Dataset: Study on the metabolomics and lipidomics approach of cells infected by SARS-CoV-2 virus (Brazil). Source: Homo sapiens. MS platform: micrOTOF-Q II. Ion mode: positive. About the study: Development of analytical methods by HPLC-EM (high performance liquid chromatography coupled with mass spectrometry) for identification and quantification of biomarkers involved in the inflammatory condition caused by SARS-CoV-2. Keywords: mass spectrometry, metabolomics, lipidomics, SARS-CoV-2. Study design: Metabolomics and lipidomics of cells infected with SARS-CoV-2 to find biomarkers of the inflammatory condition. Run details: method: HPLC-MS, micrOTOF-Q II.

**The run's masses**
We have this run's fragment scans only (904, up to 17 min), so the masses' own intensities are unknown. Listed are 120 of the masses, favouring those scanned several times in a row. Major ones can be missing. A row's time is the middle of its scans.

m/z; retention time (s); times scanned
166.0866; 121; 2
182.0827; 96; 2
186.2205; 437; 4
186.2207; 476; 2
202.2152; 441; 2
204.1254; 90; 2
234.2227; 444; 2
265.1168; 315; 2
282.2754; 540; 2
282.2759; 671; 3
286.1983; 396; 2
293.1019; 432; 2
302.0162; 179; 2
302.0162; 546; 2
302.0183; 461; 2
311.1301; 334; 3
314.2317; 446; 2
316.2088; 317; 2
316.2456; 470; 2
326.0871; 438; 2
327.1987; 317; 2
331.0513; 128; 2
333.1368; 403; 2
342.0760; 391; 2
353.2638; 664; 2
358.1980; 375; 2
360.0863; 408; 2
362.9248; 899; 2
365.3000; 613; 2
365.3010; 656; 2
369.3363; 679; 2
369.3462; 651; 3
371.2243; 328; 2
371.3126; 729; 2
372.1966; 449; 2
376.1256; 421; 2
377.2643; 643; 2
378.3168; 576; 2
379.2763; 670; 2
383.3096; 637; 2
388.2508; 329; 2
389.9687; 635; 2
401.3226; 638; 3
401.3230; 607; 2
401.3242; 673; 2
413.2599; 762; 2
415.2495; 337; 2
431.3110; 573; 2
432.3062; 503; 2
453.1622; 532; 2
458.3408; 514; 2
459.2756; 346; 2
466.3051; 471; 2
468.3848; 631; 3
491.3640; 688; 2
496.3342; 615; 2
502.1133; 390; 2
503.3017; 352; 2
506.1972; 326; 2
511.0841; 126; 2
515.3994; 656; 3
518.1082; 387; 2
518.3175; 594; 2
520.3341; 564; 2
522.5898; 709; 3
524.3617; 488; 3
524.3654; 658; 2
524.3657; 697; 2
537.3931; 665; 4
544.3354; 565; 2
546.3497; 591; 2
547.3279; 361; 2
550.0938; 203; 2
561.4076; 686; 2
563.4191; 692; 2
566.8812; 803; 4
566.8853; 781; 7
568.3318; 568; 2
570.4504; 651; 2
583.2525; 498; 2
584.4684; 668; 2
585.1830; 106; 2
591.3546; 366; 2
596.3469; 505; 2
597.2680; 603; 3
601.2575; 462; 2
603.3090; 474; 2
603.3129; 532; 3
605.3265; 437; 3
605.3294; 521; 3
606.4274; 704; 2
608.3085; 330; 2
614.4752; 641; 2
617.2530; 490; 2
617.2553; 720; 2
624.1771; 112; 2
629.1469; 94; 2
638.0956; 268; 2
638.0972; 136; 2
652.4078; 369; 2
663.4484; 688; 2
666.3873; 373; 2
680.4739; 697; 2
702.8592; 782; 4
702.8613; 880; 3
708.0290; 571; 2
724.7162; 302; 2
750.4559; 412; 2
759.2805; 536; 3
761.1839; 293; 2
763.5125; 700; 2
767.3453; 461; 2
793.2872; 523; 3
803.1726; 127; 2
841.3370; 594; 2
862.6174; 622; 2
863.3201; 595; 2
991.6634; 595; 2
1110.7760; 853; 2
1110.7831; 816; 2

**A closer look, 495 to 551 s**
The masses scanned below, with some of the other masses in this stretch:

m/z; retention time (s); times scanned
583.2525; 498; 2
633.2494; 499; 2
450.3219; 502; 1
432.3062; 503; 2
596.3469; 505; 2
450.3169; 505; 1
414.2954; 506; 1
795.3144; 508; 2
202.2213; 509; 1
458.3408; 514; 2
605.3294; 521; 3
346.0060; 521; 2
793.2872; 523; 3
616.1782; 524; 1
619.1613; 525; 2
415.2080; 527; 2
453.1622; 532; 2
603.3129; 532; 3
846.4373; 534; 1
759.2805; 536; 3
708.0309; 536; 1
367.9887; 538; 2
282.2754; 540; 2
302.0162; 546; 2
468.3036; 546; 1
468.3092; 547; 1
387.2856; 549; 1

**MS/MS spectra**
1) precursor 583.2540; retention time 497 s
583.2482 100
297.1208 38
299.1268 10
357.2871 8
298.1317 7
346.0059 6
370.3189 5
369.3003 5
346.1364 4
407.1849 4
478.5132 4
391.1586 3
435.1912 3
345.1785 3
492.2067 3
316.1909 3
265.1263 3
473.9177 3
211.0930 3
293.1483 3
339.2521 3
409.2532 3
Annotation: Best ion formula, uncertain: C33H35N4O6+. A better scan would help confirm this.
Peak assignments: 211.0930 = C6H15N2O6+; 293.1483 = C15H21N2O4+; 297.1208 = C17H17N2O3+; 298.1317 = C20H16N3+; 316.1909 = C19H26NO3+; 345.1785 = C19H25N2O4+; 346.1364 = C17H20N3O5+; 391.1586 = C18H23N4O6+; 409.2532 = C30H33O+; 492.2067 = C27H30N3O6+ loss of C6H5N; 583.2482 = C33H35N4O6+ (precursor)

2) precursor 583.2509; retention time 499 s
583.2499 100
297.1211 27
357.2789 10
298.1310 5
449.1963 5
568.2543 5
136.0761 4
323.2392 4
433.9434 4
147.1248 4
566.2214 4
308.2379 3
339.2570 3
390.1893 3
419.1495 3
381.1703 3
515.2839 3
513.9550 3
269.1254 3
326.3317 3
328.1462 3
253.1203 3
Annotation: Best ion formula, uncertain: C33H35N4O6+.
Peak assignments: 136.0761 = C8H10NO+; 253.1203 = C17H17O2+; 269.1254 = C16H17N2O2+; 297.1211 = C17H17N2O3+; 298.1310 = C20H16N3+; 328.1462 = C14H22N3O6+; 390.1893 = C21H28NO6+; 566.2214 = C33H32N3O6+ loss of NH3; 583.2499 = C33H35N4O6+ (precursor)

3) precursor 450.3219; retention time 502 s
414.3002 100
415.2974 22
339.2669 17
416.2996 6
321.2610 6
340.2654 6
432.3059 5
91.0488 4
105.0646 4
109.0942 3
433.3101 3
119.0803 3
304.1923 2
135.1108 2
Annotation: C26H43NO5, seen as [M+H]+. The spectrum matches glycodeoxycholic acid, C1(C(C)CCC(=O)NCC(=O)O)CCC2C3CCC4CC(O)CCC4(C)C3CC(O)C12C (MSI level 2). The spectrum does not separate it from Glycohyodeoxycholic acid (CC(CCC(=O)NCC(=O)O)C1CCC2C3CC(O)C4CC(O)CCC4(C)C3CCC12C).
Peak assignments: 321.2610 = C17H37O5+; 339.2669 = C24H35O+; 414.3002 = C26H40NO3+ loss of 2 H2O; 432.3059 = C26H42NO4+ loss of H2O

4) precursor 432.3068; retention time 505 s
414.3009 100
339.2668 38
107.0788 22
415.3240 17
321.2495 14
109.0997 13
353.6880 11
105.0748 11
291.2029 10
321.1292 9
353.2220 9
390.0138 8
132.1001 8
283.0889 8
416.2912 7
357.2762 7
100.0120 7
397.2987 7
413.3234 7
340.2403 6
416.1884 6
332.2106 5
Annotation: Composition C26H42NO4+; not identified further.
Peak assignments: 109.0997 = C8H13+; 132.1001 = C6H14NO2+; 339.2668 = C24H35O+ loss of C2H7NO3; 357.2762 = C24H37O2+ loss of C2H5NO2; 414.3009 = C26H40NO3+ loss of H2O

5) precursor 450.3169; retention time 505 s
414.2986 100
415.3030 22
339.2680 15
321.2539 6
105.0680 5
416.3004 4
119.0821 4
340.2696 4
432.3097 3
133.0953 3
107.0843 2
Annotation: Likely glycodeoxycholic acid, CC(CCC(=O)NCC(=O)O)C1CCC2C3CCC4CC(O)CCC4(C)C3CC(O)C12C (C26H43NO5, [M+H]+).
Peak assignments: 321.2539 = C24H33+; 339.2680 = C24H35O+; 414.2986 = C26H40NO3+ loss of 2 H2O
Ranked candidates for C26H43NO5 [M+H]+: 70% glycodeoxycholic acid, CC(CCC(=O)NCC(=O)O)C1CCC2C3CCC4CC(O)CCC4(C)C3CC(O)C12C; 5% Glycoursodeoxycholic acid, CC(CCC(=O)NCC(=O)O)C1CCC2C3C(O)CC4CC(O)CCC4(C)C3CCC12C; 25% something else

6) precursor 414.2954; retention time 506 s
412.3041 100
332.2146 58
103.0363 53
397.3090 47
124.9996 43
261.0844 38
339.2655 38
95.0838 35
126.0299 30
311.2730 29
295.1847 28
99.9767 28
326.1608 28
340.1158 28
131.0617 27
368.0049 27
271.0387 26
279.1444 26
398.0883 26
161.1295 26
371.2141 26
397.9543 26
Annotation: Best ion formula, uncertain: C26H40NO3+. Another ion of the same compound would help confirm this. Much of the strong signal is not assigned to this ion.

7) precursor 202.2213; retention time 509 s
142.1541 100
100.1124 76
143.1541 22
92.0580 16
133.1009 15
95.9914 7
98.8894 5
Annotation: Formula: undetermined. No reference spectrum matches.

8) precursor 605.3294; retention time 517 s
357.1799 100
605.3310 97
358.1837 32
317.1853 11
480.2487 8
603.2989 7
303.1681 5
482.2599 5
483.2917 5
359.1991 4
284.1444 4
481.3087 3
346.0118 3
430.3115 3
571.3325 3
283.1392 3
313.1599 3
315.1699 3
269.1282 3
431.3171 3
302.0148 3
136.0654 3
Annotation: Likely formula C34H44N4O6 ([M+H]+, ion C34H45N4O6+). Likely class: Tetrapyrroles and derivatives. A better scan would help confirm this.
Peak assignments: 303.1681 = C17H23N2O3+; 317.1853 = C18H25N2O3+; 357.1799 = C20H25N2O4+; 482.2599 = C27H36N3O5+; 483.2917 = C27H39N4O4+; 605.3310 = C34H45N4O6+ (precursor)
Ranked candidates for C34H44N4O6 [M+H]+: 10% C=CC1=C(C)C(Cc2[nH]c(CC3N=C(CC4NC(=O)C(C)C4=CC)C(C)=C3CCC(=O)O)c(CCC(=O)OC)c2C)NC1=O; 90% something else

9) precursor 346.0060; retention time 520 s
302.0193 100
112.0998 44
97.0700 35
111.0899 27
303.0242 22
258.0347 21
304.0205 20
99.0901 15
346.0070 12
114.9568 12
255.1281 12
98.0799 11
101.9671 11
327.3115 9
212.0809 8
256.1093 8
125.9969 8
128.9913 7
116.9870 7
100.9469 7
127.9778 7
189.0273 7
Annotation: Neutral losses: CO2 to 302.0193. Low-mass fragments fit 99.0901 C5H11N2+. Formula: undetermined. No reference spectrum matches.

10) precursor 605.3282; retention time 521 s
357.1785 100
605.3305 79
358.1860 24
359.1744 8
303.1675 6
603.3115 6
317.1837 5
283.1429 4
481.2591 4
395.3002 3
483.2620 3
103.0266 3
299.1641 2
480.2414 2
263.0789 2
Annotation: Likely formula C34H44N4O6 ([M+H]+, ion C34H45N4O6+). Likely class: Tetrapyrroles and derivatives.
Peak assignments: 283.1429 = C17H19N2O2+; 303.1675 = C17H23N2O3+; 317.1837 = C18H25N2O3+; 357.1785 = C20H25N2O4+; 358.1860 = C20H26N2O4+•; 359.1744 = C23H23N2O2+; 605.3305 = C34H45N4O6+ (precursor)
Ranked candidates for C34H44N4O6 [M+H]+: 14% C=CC1=C(C)C(Cc2[nH]c(CC3N=C(CC4NC(=O)C(C)C4=CC)C(C)=C3CCC(=O)O)c(CCC(=O)OC)c2C)NC1=O; 86% something else

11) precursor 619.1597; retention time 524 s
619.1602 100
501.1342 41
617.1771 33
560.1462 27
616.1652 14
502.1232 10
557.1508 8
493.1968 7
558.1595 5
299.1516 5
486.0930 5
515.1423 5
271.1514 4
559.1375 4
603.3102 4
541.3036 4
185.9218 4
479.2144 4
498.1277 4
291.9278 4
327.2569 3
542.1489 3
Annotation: Best ion formula, uncertain: C27H32NaO15+.
Peak assignments: 557.1508 = C24H29O15+ loss of C3H3Na; 558.1595 = C24H30O15+•; 559.1375 = C25H28NaO13+ loss of C2H4O2; 619.1602 = C27H32NaO15+ (precursor)

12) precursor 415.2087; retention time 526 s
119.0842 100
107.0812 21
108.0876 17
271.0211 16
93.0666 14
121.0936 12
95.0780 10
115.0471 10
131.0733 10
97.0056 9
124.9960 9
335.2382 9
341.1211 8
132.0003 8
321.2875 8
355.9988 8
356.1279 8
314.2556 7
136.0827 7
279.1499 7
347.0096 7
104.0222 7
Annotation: Best ion formula, uncertain: C24H31O6+. A better scan would help confirm this.
Peak assignments: 119.0842 = C9H11+

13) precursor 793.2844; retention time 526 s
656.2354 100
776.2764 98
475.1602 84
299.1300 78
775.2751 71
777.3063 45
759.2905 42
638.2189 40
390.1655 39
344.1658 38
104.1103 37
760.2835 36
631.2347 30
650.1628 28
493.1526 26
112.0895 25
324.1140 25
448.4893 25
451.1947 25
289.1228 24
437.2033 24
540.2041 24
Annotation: Neutral losses: H2O to 775.2751, C6H10O5 to 631.2347. Formula: undetermined. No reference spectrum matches.

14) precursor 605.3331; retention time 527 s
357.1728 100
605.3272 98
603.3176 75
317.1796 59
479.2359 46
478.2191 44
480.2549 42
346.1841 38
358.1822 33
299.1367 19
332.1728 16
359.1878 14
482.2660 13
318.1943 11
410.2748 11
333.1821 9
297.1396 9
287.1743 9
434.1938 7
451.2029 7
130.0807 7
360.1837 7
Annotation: Best ion formula, uncertain: C34H45N4O6+. Likely class: Tetrapyrroles and derivatives. A better scan would help confirm this.
Peak assignments: 287.1743 = C17H23N2O2+; 299.1367 = C17H19N2O3+; 317.1796 = C13H25N4O5+; 318.1943 = C21H24N3+; 332.1728 = C21H22N3O+; 333.1821 = C23H25O2+; 346.1841 = C14H26N4O6+•; 357.1728 = C15H25N4O6+; 358.1822 = C15H26N4O6+•; 410.2748 = C22H38N2O5+•; 434.1938 = C26H28NO5+; 478.2191 = C28H32NO6+; 479.2359 = C27H33N3O5+•; 605.3272 = C34H45N4O6+ (precursor)

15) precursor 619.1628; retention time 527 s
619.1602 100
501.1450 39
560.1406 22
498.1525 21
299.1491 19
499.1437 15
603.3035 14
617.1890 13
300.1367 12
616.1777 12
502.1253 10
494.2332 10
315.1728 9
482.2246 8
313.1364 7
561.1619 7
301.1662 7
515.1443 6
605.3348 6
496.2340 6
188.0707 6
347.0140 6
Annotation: Best ion formula, uncertain: C27H32NaO15+. A better scan would help confirm this.

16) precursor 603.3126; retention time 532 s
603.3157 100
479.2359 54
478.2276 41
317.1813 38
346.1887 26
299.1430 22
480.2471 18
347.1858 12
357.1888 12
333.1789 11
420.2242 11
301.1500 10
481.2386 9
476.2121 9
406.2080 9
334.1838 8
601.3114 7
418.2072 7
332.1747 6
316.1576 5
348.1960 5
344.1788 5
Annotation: Best ion formula, uncertain: C34H43N4O6+. Likely class: Tetrapyrroles and derivatives.
Peak assignments: 299.1430 = C22H19O+; 301.1500 = C12H21N4O5+; 316.1576 = C21H20N2O+•; 317.1813 = C13H25N4O5+; 332.1747 = C21H22N3O+; 333.1789 = C18H25N2O4+; 344.1788 = C15H26N3O6+; 346.1887 = C22H24N3O+; 357.1888 = C19H25N4O3+; 420.2242 = C25H30N3O3+; 476.2121 = C27H30N3O5+; 478.2276 = C27H32N3O5+; 479.2359 = C27H33N3O5+•
Ranked candidates for C34H42N4O6 [M+H]+: 47% trapoxin A, O=C1NC(Cc2ccccc2)C(=O)N2CCCCC2C(=O)NC(CCCCCC(=O)C2CO2)C(=O)NC1Cc1ccccc1; 53% something else

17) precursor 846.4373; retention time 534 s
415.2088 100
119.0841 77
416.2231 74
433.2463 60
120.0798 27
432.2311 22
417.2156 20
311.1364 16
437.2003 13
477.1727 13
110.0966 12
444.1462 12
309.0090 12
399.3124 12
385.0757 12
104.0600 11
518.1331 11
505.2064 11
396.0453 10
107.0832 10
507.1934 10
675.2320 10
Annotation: Low-mass fragments fit 120.0798 C8H10N+, 110.0966 C7H12N+. Formula: undetermined. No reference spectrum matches.

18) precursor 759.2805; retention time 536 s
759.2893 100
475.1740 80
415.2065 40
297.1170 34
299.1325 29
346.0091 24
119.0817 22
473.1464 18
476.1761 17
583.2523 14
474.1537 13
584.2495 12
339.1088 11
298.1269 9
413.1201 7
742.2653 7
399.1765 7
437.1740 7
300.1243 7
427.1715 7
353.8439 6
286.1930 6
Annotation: Neutral losses: C6H8O6 to 583.2523. Ranked ion formulas (unconfirmed): C42H44N2NaO10+ 0.09. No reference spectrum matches.

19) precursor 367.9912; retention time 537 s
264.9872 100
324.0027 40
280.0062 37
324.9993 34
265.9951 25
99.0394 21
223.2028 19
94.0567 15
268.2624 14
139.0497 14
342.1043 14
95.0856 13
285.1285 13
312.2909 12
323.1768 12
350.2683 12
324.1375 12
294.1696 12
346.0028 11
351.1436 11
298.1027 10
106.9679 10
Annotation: Neutral losses: CO2 to 324.0027. Low-mass fragments fit 95.0856 C7H11+. Formula: undetermined. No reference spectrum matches.

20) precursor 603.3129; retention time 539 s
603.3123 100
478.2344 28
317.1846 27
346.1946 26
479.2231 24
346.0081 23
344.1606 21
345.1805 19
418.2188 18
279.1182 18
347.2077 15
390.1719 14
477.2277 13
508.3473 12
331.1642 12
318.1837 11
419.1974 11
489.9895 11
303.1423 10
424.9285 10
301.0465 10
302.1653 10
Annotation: Best ion formula, uncertain: C34H43N4O6+.
Peak assignments: 279.1182 = C13H17N3O4+•; 303.1423 = C15H19N4O3+; 317.1846 = C18H25N2O3+; 318.1837 = C22H24NO+; 331.1642 = C18H23N2O4+; 346.1946 = C15H28N3O6+; 418.2188 = C23H32NO6+; 419.1974 = C25H27N2O4+; 603.3123 = C34H43N4O6+ (precursor)
Ranked candidates for C34H42N4O6 [M+H]+: 47% trapoxin A, O=C1NC(Cc2ccccc2)C(=O)N2CCCCC2C(=O)NC(CCCCCC(=O)C2CO2)C(=O)NC1Cc1ccccc1; 53% something else

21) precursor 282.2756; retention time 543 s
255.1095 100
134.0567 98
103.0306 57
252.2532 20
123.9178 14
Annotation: Best ion formula, uncertain: C18H36NO+. Much of the strong signal is not assigned to this ion.

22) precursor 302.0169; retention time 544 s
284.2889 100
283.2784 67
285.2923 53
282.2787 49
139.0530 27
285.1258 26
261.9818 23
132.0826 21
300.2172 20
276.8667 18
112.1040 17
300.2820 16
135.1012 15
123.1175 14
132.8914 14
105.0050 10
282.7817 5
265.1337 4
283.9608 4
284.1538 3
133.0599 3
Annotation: Formula: undetermined. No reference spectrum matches.

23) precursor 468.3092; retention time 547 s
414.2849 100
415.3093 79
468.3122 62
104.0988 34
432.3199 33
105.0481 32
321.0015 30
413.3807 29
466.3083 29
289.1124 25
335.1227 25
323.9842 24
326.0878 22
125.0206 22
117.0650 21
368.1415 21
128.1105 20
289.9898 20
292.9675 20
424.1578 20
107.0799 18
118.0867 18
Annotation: Low-mass fragments fit 118.0867 C5H12NO2+, 107.0799 C3H11N2O2+. Formula: undetermined. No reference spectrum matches.

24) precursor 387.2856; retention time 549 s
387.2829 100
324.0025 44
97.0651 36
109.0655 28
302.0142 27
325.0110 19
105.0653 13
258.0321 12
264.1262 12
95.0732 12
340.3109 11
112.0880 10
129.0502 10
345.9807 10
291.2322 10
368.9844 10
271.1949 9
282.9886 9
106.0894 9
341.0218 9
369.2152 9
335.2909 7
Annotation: Low-mass fragments fit 109.0655 C7H9O+, 97.0651 C6H9O+. Formula: undetermined. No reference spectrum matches.

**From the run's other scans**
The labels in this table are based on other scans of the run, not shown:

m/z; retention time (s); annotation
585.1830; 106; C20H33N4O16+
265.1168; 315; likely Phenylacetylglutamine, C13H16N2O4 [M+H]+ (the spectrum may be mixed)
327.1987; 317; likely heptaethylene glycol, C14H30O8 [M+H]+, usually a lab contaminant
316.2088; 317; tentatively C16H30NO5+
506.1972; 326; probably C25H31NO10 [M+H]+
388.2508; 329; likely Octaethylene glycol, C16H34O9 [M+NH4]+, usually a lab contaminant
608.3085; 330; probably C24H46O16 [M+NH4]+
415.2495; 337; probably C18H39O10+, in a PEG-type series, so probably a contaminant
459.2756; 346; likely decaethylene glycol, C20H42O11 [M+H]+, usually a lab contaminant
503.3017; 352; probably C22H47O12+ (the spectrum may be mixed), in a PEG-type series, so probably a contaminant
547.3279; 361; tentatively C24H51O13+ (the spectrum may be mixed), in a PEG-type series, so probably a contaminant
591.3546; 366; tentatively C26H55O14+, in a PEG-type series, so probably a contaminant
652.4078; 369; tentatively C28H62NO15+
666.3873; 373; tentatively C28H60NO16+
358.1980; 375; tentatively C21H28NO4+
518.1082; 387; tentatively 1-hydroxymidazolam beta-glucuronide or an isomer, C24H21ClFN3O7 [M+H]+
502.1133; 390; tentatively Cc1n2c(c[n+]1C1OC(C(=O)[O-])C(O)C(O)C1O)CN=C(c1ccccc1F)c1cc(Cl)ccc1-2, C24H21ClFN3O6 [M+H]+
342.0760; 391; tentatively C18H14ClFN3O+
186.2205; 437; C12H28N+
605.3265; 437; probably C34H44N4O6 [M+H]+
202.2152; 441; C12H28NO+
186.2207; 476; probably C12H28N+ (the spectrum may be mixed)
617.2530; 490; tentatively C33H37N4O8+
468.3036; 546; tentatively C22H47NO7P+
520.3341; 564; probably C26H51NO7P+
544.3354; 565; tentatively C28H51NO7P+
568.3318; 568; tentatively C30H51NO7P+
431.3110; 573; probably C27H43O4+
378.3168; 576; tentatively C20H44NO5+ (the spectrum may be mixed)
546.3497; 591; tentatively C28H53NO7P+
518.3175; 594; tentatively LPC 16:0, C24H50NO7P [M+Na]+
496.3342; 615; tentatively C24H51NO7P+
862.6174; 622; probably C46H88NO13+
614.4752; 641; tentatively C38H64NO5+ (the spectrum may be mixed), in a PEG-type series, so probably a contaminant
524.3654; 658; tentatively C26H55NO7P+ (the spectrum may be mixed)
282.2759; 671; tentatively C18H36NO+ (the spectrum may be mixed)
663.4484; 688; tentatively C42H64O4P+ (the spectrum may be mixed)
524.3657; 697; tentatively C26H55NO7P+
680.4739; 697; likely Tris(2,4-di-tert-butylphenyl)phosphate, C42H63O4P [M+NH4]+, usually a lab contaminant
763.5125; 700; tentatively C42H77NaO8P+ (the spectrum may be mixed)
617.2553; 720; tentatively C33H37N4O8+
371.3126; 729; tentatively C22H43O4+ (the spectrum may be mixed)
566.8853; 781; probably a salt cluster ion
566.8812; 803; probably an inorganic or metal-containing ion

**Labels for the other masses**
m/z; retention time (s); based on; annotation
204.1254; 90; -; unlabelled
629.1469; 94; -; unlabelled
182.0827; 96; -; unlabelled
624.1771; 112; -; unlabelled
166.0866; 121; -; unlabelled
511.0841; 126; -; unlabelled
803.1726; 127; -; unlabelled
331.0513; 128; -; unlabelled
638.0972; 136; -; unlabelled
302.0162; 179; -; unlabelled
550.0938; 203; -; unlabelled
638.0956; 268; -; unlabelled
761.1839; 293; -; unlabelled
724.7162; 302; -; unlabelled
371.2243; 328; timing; probably [M+H]+ of the molecule that gives 388.2508 (likely Octaethylene glycol), usually a lab contaminant
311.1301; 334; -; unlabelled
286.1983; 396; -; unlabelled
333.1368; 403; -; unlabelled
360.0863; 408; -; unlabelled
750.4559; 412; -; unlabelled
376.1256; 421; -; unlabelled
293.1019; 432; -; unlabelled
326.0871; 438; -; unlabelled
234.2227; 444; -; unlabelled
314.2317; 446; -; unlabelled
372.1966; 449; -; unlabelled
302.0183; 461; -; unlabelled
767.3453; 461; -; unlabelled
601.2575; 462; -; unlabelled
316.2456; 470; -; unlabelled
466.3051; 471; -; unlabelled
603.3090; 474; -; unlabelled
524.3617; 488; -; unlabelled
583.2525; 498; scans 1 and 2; tentatively C33H35N4O6+
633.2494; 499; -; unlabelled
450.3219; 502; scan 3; putatively glycodeoxycholic acid or an isomer, C26H43NO5 [M+H]+
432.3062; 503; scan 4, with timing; probably [M+H-H2O]+ of the molecule that gives 450.3169 (likely glycodeoxycholic acid)
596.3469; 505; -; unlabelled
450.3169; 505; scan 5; likely glycodeoxycholic acid, C26H43NO5 [M+H]+
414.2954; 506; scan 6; tentatively C26H40NO3+ (the spectrum may be mixed)
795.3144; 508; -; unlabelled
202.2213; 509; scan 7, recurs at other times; unlabelled (perhaps background, or a peak's tail)
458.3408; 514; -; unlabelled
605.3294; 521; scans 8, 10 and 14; probably C34H44N4O6 [M+H]+
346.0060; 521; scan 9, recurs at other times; unlabelled (perhaps background, or a peak's tail)
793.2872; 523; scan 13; unlabelled
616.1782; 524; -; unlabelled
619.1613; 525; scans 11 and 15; tentatively C27H32NaO15+
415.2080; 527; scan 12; tentatively C24H31O6+
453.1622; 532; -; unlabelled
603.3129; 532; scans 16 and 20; tentatively C34H43N4O6+
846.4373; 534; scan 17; unlabelled
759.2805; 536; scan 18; unlabelled
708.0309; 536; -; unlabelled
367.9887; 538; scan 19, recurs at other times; unlabelled (perhaps background, or a peak's tail)
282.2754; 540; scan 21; tentatively C18H36NO+ (the spectrum may be mixed)
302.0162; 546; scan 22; unlabelled
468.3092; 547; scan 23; unlabelled
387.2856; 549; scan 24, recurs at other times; unlabelled (perhaps background, or a peak's tail)
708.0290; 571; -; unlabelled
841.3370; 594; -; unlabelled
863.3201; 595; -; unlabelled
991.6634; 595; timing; probably [2M+H]+ of the molecule that gives 518.3175 (tentatively LPC 16:0)
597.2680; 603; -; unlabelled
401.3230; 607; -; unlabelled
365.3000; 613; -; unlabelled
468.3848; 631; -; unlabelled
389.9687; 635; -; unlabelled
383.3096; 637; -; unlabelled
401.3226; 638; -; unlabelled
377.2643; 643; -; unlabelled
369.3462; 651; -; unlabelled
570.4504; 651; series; likely an ethoxylated polymer, one of a series 44.026 Da apart in neutral mass
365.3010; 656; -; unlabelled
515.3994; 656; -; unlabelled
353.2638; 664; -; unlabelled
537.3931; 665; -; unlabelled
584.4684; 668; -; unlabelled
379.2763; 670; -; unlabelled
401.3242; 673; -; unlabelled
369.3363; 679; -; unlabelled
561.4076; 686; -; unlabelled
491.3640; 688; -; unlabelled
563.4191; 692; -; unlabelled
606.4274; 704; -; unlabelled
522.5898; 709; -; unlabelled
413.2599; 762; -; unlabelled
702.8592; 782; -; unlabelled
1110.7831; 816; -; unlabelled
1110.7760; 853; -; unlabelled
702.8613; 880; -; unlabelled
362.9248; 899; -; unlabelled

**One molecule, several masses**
- At 329 s, 2 masses probably come from one molecule, likely Octaethylene glycol (C16H34O9), usually a lab contaminant: 388.2508 [M+NH4]+ and 371.2243 [M+H]+.
- At 505 s, 2 masses probably come from one molecule, likely glycodeoxycholic acid (C26H43NO5): 450.3169 [M+H]+ and 432.3062 [M+H-H2O]+.
- At 594 s, 2 masses probably come from one molecule, tentatively LPC 16:0 (C24H50NO7P): 518.3175 [M+Na]+ and 991.6634 [2M+H]+.